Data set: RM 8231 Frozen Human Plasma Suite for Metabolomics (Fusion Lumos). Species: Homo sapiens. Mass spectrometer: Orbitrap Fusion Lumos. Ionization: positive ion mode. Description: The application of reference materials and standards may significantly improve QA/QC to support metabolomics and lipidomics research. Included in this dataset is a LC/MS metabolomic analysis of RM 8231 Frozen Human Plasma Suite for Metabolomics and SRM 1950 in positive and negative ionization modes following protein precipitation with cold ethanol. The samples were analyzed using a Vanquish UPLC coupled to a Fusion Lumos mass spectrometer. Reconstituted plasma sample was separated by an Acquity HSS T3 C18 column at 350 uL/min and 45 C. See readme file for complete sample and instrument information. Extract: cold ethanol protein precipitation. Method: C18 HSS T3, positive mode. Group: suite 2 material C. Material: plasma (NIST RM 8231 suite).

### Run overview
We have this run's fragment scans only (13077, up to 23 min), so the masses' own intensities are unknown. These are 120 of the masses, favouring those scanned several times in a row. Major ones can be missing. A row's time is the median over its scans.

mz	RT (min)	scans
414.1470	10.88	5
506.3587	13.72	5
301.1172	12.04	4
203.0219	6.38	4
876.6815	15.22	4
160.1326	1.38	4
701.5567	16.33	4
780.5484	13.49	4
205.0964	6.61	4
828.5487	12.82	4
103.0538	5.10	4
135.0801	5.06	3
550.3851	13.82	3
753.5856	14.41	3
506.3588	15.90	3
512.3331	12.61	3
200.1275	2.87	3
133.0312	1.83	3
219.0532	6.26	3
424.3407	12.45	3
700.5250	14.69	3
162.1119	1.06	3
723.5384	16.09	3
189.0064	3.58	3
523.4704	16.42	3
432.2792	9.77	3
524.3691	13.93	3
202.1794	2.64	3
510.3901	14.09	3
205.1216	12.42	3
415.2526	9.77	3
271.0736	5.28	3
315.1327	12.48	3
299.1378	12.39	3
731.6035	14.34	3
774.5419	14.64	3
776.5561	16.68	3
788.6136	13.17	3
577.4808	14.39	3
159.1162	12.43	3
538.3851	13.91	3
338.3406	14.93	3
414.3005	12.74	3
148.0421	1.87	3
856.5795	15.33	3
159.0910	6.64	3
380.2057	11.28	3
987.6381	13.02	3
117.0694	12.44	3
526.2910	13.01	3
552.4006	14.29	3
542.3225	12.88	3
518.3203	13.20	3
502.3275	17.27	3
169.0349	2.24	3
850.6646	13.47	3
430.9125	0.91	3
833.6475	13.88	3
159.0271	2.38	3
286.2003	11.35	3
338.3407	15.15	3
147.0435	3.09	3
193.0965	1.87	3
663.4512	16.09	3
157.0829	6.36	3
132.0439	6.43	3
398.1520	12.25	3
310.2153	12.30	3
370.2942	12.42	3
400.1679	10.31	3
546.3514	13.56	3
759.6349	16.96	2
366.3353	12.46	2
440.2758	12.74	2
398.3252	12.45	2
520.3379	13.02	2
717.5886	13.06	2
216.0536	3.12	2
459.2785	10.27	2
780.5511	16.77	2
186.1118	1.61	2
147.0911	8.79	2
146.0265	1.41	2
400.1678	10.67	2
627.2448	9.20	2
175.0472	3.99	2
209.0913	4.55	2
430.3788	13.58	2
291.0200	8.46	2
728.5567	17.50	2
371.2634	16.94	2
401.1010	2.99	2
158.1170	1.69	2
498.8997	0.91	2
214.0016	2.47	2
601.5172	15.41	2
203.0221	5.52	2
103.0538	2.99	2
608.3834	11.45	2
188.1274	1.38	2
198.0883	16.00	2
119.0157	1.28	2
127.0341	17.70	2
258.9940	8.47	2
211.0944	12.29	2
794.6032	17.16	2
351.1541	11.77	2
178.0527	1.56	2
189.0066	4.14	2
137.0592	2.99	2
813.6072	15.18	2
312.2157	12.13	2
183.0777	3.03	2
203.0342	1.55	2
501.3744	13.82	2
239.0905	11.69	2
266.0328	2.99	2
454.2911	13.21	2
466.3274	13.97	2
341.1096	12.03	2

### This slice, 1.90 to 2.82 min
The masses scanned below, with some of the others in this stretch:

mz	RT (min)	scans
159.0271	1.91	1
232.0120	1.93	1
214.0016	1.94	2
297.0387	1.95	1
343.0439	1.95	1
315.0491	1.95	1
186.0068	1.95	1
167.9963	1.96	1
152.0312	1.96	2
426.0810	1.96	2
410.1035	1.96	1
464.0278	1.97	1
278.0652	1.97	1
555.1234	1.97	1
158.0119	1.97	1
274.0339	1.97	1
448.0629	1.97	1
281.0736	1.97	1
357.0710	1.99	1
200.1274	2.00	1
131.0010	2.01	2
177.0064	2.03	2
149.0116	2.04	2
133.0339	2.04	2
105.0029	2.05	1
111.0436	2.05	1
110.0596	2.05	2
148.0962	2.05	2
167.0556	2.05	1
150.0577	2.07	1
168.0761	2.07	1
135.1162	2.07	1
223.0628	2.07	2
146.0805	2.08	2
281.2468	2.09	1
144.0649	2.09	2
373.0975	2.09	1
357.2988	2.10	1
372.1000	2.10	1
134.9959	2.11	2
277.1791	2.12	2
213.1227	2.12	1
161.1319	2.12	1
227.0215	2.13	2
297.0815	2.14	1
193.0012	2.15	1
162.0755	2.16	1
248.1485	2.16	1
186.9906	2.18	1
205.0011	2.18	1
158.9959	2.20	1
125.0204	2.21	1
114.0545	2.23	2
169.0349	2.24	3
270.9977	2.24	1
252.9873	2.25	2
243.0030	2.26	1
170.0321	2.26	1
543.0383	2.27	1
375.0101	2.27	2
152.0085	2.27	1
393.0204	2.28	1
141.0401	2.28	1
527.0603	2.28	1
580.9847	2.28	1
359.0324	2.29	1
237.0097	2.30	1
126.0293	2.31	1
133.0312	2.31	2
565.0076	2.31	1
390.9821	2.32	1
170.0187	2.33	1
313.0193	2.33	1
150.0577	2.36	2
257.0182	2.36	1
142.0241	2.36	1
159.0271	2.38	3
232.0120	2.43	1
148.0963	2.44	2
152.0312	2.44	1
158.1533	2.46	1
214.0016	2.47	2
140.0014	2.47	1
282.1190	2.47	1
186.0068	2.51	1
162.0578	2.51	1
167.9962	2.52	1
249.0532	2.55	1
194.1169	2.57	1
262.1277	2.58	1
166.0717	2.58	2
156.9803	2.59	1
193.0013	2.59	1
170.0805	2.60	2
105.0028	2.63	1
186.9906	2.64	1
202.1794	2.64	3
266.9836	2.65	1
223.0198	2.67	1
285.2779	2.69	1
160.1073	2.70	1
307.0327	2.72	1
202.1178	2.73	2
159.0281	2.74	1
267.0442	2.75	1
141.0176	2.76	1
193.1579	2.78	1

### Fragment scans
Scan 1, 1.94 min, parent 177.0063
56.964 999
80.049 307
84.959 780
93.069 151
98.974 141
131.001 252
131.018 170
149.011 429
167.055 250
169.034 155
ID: Likely calcium adduct ion: CaC4H9O5+. Estimated probability 0.90.

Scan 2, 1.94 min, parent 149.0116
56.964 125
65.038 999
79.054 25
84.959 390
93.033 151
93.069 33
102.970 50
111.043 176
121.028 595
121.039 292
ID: Not annotated.

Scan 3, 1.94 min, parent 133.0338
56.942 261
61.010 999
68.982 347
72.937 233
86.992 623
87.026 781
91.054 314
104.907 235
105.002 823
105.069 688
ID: C5H9O2S+; most likely C5H8O2S as [M+H]+. No structure assigned. Much of the strong signal is not assigned to this ion.

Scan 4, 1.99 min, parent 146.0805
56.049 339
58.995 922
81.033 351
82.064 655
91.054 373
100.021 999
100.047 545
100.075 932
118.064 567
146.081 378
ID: The ion is C6H12NO3+. This scan alone may not settle the call. Estimated probability 0.97.
Fragment ions:
146.081 C6H12NO3+ precursor
100.075 C5H10NO+ (CH2O2 lost)
82.064 C5H8N+ (CH2O2 + H2O lost)
81.033 C5H5O+
56.049 C3H6N+ (C3H6O3 lost)

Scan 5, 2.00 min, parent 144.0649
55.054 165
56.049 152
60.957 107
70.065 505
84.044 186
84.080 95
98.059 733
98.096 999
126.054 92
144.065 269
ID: The ion is C6H10NO3+. Estimated probability 0.95.
Fragment ions:
144.065 C6H10NO3+ precursor
126.054 C6H8NO2+ (H2O lost)
98.059 C5H8NO+ (CH2O2 lost)
84.044 C4H6NO+ (C2H4O2 lost)
70.065 C4H8N+ (C2H2O3 lost)
56.049 C3H6N+ (C3H4O3 lost)
55.054 C4H7+ (C2H3NO3 lost)

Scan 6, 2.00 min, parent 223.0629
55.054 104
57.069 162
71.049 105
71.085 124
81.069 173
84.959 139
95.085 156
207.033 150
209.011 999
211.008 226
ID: Low-mass fragments fit 95.085 C7H11+, 81.069 C6H9+, 71.085 C5H11+, 71.049 C4H7O+, 57.069 C4H9+, 55.054 C4H7+.

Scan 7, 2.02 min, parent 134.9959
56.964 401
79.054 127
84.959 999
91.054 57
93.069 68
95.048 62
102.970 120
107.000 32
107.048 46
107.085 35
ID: Likely calcium adduct ion: CaC2H7O4+. Estimated probability 0.78.

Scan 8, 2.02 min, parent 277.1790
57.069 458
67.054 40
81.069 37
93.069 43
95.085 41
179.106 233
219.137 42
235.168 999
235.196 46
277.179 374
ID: [M+H]+ of C17H24O3; a weak lead is (2,6-ditert-butyl-4-formylphenyl) acetate, CC(=O)Oc1c(C(C)(C)C)cc(C=O)cc1C(C)(C)C or something close to it. Estimated probability 0.50.
Fragment ions:
277.179 C17H25O3+ precursor
235.168 C15H23O2+ (C2H2O lost)
219.137 C14H19O2+ (C3H6O lost)
179.106 C11H15O2+ (C6H10O lost)
95.085 C7H11+ (C10H14O3 lost)
93.069 C7H9+ (C10H16O3 lost)
67.054 C5H7+
57.069 C4H9+
Chance of each structure for C17H24O3 [M+H]+:
(2,6-ditert-butyl-4-formylphenyl) acetate, CC(=O)Oc1c(C(C)(C)C)cc(C=O)cc1C(C)(C)C: 0.29
(2,4-ditert-butyl-6-formylphenyl) acetate, CC(=O)Oc1c(C=O)cc(C(C)(C)C)cc1C(C)(C)C: 0.05
(3,6-ditert-butyl-2-formylphenyl) acetate, CC(=O)Oc1c(C(C)(C)C)ccc(C(C)(C)C)c1C=O: 0.03
CC(=O)OC=C1C=C(C(C)(C)C)C(=O)C(C(C)(C)C)=C1: 0.03
none of these: 0.60

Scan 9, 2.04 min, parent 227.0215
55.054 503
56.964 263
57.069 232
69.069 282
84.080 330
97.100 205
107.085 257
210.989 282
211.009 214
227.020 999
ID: Low-mass fragments fit 69.069 C5H9+, 57.069 C4H9+, 55.054 C4H7+.

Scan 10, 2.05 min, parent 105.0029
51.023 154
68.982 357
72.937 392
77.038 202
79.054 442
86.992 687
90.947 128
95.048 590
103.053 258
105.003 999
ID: Losses from the precursor: H2O to 86.992, 2 H2O to 68.982.

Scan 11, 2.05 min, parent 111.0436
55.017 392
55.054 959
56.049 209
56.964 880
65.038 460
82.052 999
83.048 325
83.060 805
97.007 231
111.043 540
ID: C6H7O2+; most likely C6H6O2 as [M+H]+. No structure assigned.

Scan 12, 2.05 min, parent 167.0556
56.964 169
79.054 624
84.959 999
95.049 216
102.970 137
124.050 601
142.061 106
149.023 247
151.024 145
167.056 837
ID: Tentative composition C6H7N4O2+. This spectrum alone may not be enough to confirm it.

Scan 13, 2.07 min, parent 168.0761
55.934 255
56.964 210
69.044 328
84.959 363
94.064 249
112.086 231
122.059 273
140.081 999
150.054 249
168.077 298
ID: Tentative composition C7H10N3O2+. Estimated probability 0.74.
Fragment ions:
168.077 C7H10N3O2+ precursor
140.081 C6H10N3O+ (CO lost)
112.086 C5H10N3+ (C2O2 lost)
94.064 C6H8N+ (CH2N2O2 lost)
69.044 C3H5N2+ (C4H5NO2 lost)

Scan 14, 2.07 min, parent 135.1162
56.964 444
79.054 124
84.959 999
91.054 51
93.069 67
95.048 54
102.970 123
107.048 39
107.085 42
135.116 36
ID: Tentative composition C10H15+. This ion alone may not settle the call. Much of the strong signal is not assigned to this ion.

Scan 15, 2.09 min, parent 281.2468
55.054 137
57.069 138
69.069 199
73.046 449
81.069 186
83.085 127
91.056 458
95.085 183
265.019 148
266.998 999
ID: The ion is C18H33O2+. Much of the strong signal is not assigned to this ion.

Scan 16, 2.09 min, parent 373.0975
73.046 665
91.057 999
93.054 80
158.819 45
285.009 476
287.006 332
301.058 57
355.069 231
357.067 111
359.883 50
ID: Reads as siloxane background ion. Estimated probability 0.95.

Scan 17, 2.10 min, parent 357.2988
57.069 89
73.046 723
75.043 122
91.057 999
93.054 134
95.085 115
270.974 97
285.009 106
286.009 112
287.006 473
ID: Tentative composition C21H41O4+. Much of the strong signal is not assigned to this ion.

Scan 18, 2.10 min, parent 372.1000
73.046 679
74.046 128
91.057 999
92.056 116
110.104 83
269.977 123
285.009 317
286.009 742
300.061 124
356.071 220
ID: Unassigned.

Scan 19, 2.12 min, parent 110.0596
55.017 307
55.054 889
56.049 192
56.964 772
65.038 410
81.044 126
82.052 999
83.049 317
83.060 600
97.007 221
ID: The ion is C6H8NO+. This scan alone may not settle the call. Much of the strong signal is not assigned to this ion.

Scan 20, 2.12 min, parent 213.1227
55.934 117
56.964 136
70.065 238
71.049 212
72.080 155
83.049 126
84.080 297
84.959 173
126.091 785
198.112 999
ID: Tentative composition C10H17N2O3+. Estimated probability 0.76.
Fragment ions:
126.091 C7H12NO+ (C3H5NO2 lost)
84.080 C5H10N+ (C5H7NO3 lost)
83.049 C5H7O+ (C5H10N2O2 lost)
72.080 C4H10N+ (C6H7NO3 lost)
71.049 C4H7O+ (C6H10N2O2 lost)
70.065 C4H8N+ (C6H9NO3 lost)

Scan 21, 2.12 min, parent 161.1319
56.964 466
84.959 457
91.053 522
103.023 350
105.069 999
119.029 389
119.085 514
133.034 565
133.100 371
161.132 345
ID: The ion is C12H17+.

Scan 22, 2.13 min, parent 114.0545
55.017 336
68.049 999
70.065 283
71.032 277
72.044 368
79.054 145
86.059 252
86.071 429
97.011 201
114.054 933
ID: C5H8NO2+; most likely C5H7NO2 as [M+H]+. No structure assigned. Estimated probability 0.86.
Fragment ions:
114.054 C5H8NO2+ precursor
86.059 C4H8NO+ (CO lost)
72.044 C3H6NO+ (C2H2O lost)
70.065 C4H8N+ (CO2 lost)
68.049 C4H6N+ (CH2O2 lost)
55.017 C3H3O+ (C2H5NO lost)

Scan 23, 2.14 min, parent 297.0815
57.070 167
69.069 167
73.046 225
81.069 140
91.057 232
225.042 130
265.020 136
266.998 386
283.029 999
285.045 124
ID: Low-mass fragments fit 81.069 C6H9+, 69.069 C5H9+, 57.070 C4H9+.

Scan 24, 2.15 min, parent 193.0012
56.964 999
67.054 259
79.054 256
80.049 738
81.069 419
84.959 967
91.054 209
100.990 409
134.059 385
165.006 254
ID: Likely calcium adduct ion: CaC4H9O6+. Estimated probability 0.77.

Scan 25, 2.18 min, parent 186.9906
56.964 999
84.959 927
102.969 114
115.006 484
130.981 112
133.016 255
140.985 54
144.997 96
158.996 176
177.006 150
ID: Reads as metal adduct ion. Estimated probability 0.54.

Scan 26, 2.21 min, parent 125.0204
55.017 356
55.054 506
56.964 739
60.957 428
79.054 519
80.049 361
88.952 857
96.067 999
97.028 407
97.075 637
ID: Tentative composition C4H6NaO3+. Much of the strong signal is not assigned to this ion.

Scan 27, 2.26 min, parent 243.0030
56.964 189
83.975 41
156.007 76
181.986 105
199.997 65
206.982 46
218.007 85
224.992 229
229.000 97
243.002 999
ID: Likely calcium adduct ion: CaC5H7N4O5+. Estimated probability 0.58.

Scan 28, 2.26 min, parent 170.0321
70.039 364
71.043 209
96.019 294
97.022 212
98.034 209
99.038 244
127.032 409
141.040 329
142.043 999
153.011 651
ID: Low-mass fragments fit 98.034 C3H4N3O+, 96.019 C3H2N3O+, 70.039 C2H4N3+.

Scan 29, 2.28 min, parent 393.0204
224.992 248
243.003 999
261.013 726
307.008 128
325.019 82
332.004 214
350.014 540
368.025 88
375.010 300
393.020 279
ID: Reads as metal adduct ion. Estimated probability 0.58.

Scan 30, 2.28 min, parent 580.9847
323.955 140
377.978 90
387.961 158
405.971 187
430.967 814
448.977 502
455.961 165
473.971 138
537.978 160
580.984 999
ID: Reads as inorganic or metal-containing ion. Estimated probability 0.80.

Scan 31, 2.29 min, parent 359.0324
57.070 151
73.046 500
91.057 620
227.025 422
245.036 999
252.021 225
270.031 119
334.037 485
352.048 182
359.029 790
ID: Low-mass fragments fit 57.070 C4H9+.

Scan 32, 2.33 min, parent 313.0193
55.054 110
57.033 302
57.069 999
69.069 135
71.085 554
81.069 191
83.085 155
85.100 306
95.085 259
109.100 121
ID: Low-mass fragments fit 109.100 C8H13+, 95.085 C7H11+, 85.100 C6H13+, 83.085 C6H11+, 81.069 C6H9+, 71.085 C5H11+, 69.069 C5H9+, 57.069 C4H9+, 57.033 C3H5O+, 55.054 C4H7+.

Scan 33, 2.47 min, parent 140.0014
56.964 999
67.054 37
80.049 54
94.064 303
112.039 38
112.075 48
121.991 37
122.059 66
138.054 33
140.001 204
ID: Unknown.

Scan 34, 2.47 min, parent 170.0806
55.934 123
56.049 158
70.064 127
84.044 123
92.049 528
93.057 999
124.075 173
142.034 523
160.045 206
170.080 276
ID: C8H12NO3+; most likely C8H11NO3 as [M+H]+. No structure assigned. Estimated probability 0.76.
Fragment ions:
170.080 C8H12NO3+ precursor
124.075 C7H10NO+ (CH2O2 lost)
93.057 C6H7N+•
92.049 C6H6N+ (C2H6O3 lost)
84.044 C4H6NO+ (C4H6O2 lost)
70.064 C4H8N+ (C4H4O3 lost)
56.049 C3H6N+ (C5H6O3 lost)
Chance of each structure for C8H11NO3 [M+H]+:
pyridoxine, Cc1ncc(CO)c(CO)c1O: 0.08
7-(hydroxymethyl)-2,3-dihydro-1H-pyrrolizine-1,2-diol, OCc1ccn2c1C(O)C(O)C2: 0.07
none of these: 0.85

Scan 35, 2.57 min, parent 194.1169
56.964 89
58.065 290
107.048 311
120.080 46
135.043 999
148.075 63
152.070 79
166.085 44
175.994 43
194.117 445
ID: [M]+ of C11H16NO2; a weak lead is (4-carboxyphenyl)methyl-trimethylazanium, C[N+](C)(C)Cc1ccc(C(=O)O)cc1 or something close to it. Estimated probability 0.51.
Fragment ions:
194.117 C11H16NO2+ precursor
166.085 C9H12NO2+ (C2H4 lost)
152.070 C8H10NO2+ (C3H6 lost)
148.075 C9H10NO+ (C2H6O lost)
135.043 C8H7O2+ (C3H9N lost)
120.080 C8H10N+ (C3H6O2 lost)
107.048 C7H7O+ (C4H9NO lost)
58.065 C3H8N+ (C8H8O2 lost)
Chance of each structure for C11H16NO2 [M]+:
(4-carboxyphenyl)methyl-trimethylazanium, C[N+](C)(C)Cc1ccc(C(=O)O)cc1: 0.33
(3-carboxyphenyl)methyl-trimethylazanium, C[N+](C)(C)Cc1cccc(C(=O)O)c1: 0.06
none of these: 0.61

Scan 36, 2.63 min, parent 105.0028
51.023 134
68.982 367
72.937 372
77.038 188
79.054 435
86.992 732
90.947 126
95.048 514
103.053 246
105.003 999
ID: Losses from the precursor: H2O to 86.992, 2 H2O to 68.982.

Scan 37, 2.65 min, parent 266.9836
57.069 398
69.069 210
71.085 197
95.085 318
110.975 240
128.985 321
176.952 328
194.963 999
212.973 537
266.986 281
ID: Reads as metal adduct ion. Estimated probability 0.51.

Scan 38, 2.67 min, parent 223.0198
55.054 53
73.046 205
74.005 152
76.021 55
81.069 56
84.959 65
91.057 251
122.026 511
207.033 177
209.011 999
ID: Low-mass fragments fit 55.054 C4H7+.

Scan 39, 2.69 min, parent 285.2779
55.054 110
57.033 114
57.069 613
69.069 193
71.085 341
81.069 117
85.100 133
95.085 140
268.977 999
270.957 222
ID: The ion is C18H37O2+. Estimated probability 1.00. Class: Fatty Acyls.
Fragment ions:
95.085 C7H11+
85.100 C6H13+
81.069 C6H9+
71.085 C5H11+
69.069 C5H9+
57.069 C4H9+
57.033 C3H5O+
55.054 C4H7+

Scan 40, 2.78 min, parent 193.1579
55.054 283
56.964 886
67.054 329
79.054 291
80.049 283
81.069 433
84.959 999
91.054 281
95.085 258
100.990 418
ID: The ion is C13H21O+.

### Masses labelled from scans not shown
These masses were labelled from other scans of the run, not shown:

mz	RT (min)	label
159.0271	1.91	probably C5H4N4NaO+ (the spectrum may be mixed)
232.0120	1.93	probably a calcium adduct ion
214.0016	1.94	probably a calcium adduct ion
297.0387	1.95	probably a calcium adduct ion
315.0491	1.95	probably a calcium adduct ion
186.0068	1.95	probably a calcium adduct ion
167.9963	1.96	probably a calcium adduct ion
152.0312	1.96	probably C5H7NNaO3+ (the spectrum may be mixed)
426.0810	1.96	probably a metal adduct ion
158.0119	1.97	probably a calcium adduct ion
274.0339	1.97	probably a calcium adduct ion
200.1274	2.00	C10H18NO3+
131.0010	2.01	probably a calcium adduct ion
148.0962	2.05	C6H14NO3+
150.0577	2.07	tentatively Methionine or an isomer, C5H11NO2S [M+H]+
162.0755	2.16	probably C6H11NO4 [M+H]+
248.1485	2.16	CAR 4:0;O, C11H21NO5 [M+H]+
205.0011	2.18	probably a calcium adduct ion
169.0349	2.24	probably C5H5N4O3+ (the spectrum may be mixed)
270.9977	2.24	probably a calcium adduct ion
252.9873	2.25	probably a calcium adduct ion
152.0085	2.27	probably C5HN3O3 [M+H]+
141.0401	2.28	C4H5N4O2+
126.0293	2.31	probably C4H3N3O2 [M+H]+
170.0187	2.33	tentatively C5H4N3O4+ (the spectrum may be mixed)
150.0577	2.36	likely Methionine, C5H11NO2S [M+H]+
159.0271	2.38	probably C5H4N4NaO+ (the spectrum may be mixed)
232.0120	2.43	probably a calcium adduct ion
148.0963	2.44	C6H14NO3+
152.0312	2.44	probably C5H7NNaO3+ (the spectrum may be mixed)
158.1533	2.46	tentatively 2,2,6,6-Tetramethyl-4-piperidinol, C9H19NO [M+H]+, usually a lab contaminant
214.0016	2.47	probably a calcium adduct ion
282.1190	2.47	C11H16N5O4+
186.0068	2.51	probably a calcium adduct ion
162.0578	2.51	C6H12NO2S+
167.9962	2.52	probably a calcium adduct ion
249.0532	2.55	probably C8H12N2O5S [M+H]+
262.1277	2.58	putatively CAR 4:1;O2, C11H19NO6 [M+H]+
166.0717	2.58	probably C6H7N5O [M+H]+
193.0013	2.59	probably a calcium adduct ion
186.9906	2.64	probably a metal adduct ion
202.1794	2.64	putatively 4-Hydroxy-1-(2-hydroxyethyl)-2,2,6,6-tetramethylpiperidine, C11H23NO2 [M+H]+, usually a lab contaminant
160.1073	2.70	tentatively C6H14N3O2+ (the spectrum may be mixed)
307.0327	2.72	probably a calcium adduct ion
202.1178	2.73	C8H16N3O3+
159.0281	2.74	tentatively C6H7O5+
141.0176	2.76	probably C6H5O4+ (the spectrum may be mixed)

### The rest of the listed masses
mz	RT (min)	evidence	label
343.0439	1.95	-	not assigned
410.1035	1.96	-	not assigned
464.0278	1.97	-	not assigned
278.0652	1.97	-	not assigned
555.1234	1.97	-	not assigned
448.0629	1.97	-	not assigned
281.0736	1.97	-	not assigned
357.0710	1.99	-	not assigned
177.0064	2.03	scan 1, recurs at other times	probably a calcium adduct ion (perhaps background, or a peak's tail)
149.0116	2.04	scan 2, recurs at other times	not assigned (perhaps background, or a peak's tail)
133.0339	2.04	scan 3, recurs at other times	probably C5H8O2S [M+H]+ (the spectrum may be mixed) (perhaps background, or a peak's tail)
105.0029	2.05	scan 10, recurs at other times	not assigned (perhaps background, or a peak's tail)
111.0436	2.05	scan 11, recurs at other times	probably C6H6O2 [M+H]+ (perhaps background, or a peak's tail)
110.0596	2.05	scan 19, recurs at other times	probably C6H8NO+ (the spectrum may be mixed) (perhaps background, or a peak's tail)
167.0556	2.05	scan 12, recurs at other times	tentatively C6H7N4O2+ (perhaps background, or a peak's tail)
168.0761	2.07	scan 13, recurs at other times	tentatively C7H10N3O2+ (perhaps background, or a peak's tail)
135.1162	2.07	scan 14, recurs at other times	tentatively C10H15+ (the spectrum may be mixed) (perhaps background, or a peak's tail)
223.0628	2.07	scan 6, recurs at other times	not assigned (perhaps background, or a peak's tail)
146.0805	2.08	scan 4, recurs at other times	probably C6H12NO3+ (perhaps background, or a peak's tail)
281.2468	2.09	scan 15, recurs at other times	probably C18H33O2+ (the spectrum may be mixed) (perhaps background, or a peak's tail)
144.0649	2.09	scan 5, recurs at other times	C6H10NO3+ (perhaps background, or a peak's tail)
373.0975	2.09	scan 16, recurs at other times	probably a siloxane background ion (perhaps background, or a peak's tail)
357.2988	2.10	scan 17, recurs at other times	tentatively C21H41O4+ (the spectrum may be mixed) (perhaps background, or a peak's tail)
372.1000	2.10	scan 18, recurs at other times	not assigned (perhaps background, or a peak's tail)
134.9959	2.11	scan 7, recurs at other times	probably a calcium adduct ion (perhaps background, or a peak's tail)
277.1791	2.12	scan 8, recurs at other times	tentatively (2,6-ditert-butyl-4-formylphenyl) acetate or an isomer, C17H24O3 [M+H]+, usually a lab contaminant (perhaps background, or a peak's tail)
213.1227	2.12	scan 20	tentatively C10H17N2O3+
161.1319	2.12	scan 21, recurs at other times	probably C12H17+ (perhaps background, or a peak's tail)
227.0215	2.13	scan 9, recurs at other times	not assigned (perhaps background, or a peak's tail)
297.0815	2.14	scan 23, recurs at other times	not assigned (perhaps background, or a peak's tail)
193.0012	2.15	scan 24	probably a calcium adduct ion
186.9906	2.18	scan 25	probably a metal adduct ion
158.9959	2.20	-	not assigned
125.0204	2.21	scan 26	tentatively C4H6NaO3+ (the spectrum may be mixed)
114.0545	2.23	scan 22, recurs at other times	probably C5H7NO2 [M+H]+ (perhaps background, or a peak's tail)
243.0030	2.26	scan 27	probably a calcium adduct ion
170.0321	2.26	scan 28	not assigned
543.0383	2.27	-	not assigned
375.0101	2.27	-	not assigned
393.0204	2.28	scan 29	probably a metal adduct ion
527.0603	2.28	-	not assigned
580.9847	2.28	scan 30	probably an inorganic or metal-containing ion
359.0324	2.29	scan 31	not assigned
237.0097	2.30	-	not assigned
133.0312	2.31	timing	probably [M+H-NH3]+ of the molecule that gives 150.0577 (likely Methionine)
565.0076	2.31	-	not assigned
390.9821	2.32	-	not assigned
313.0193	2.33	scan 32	not assigned
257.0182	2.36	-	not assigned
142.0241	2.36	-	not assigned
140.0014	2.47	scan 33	not assigned
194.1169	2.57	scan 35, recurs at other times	tentatively (4-carboxyphenyl)methyl-trimethylazanium or an isomer, C11H16NO2 [M]+, usually a lab contaminant (perhaps background, or a peak's tail)
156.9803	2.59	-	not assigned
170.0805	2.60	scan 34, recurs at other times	probably C8H11NO3 [M+H]+ (perhaps background, or a peak's tail)
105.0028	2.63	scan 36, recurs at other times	not assigned (perhaps background, or a peak's tail)
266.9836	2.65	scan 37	probably a metal adduct ion
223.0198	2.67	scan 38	not assigned
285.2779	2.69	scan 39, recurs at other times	C18H37O2+ (perhaps background, or a peak's tail)
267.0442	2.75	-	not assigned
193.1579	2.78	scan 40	probably C13H21O+

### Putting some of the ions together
- At 2.36 min, 2 masses probably come from one molecule, likely Methionine (C5H11NO2S): 150.0577 [M+H]+ and 133.0312 [M+H-NH3]+.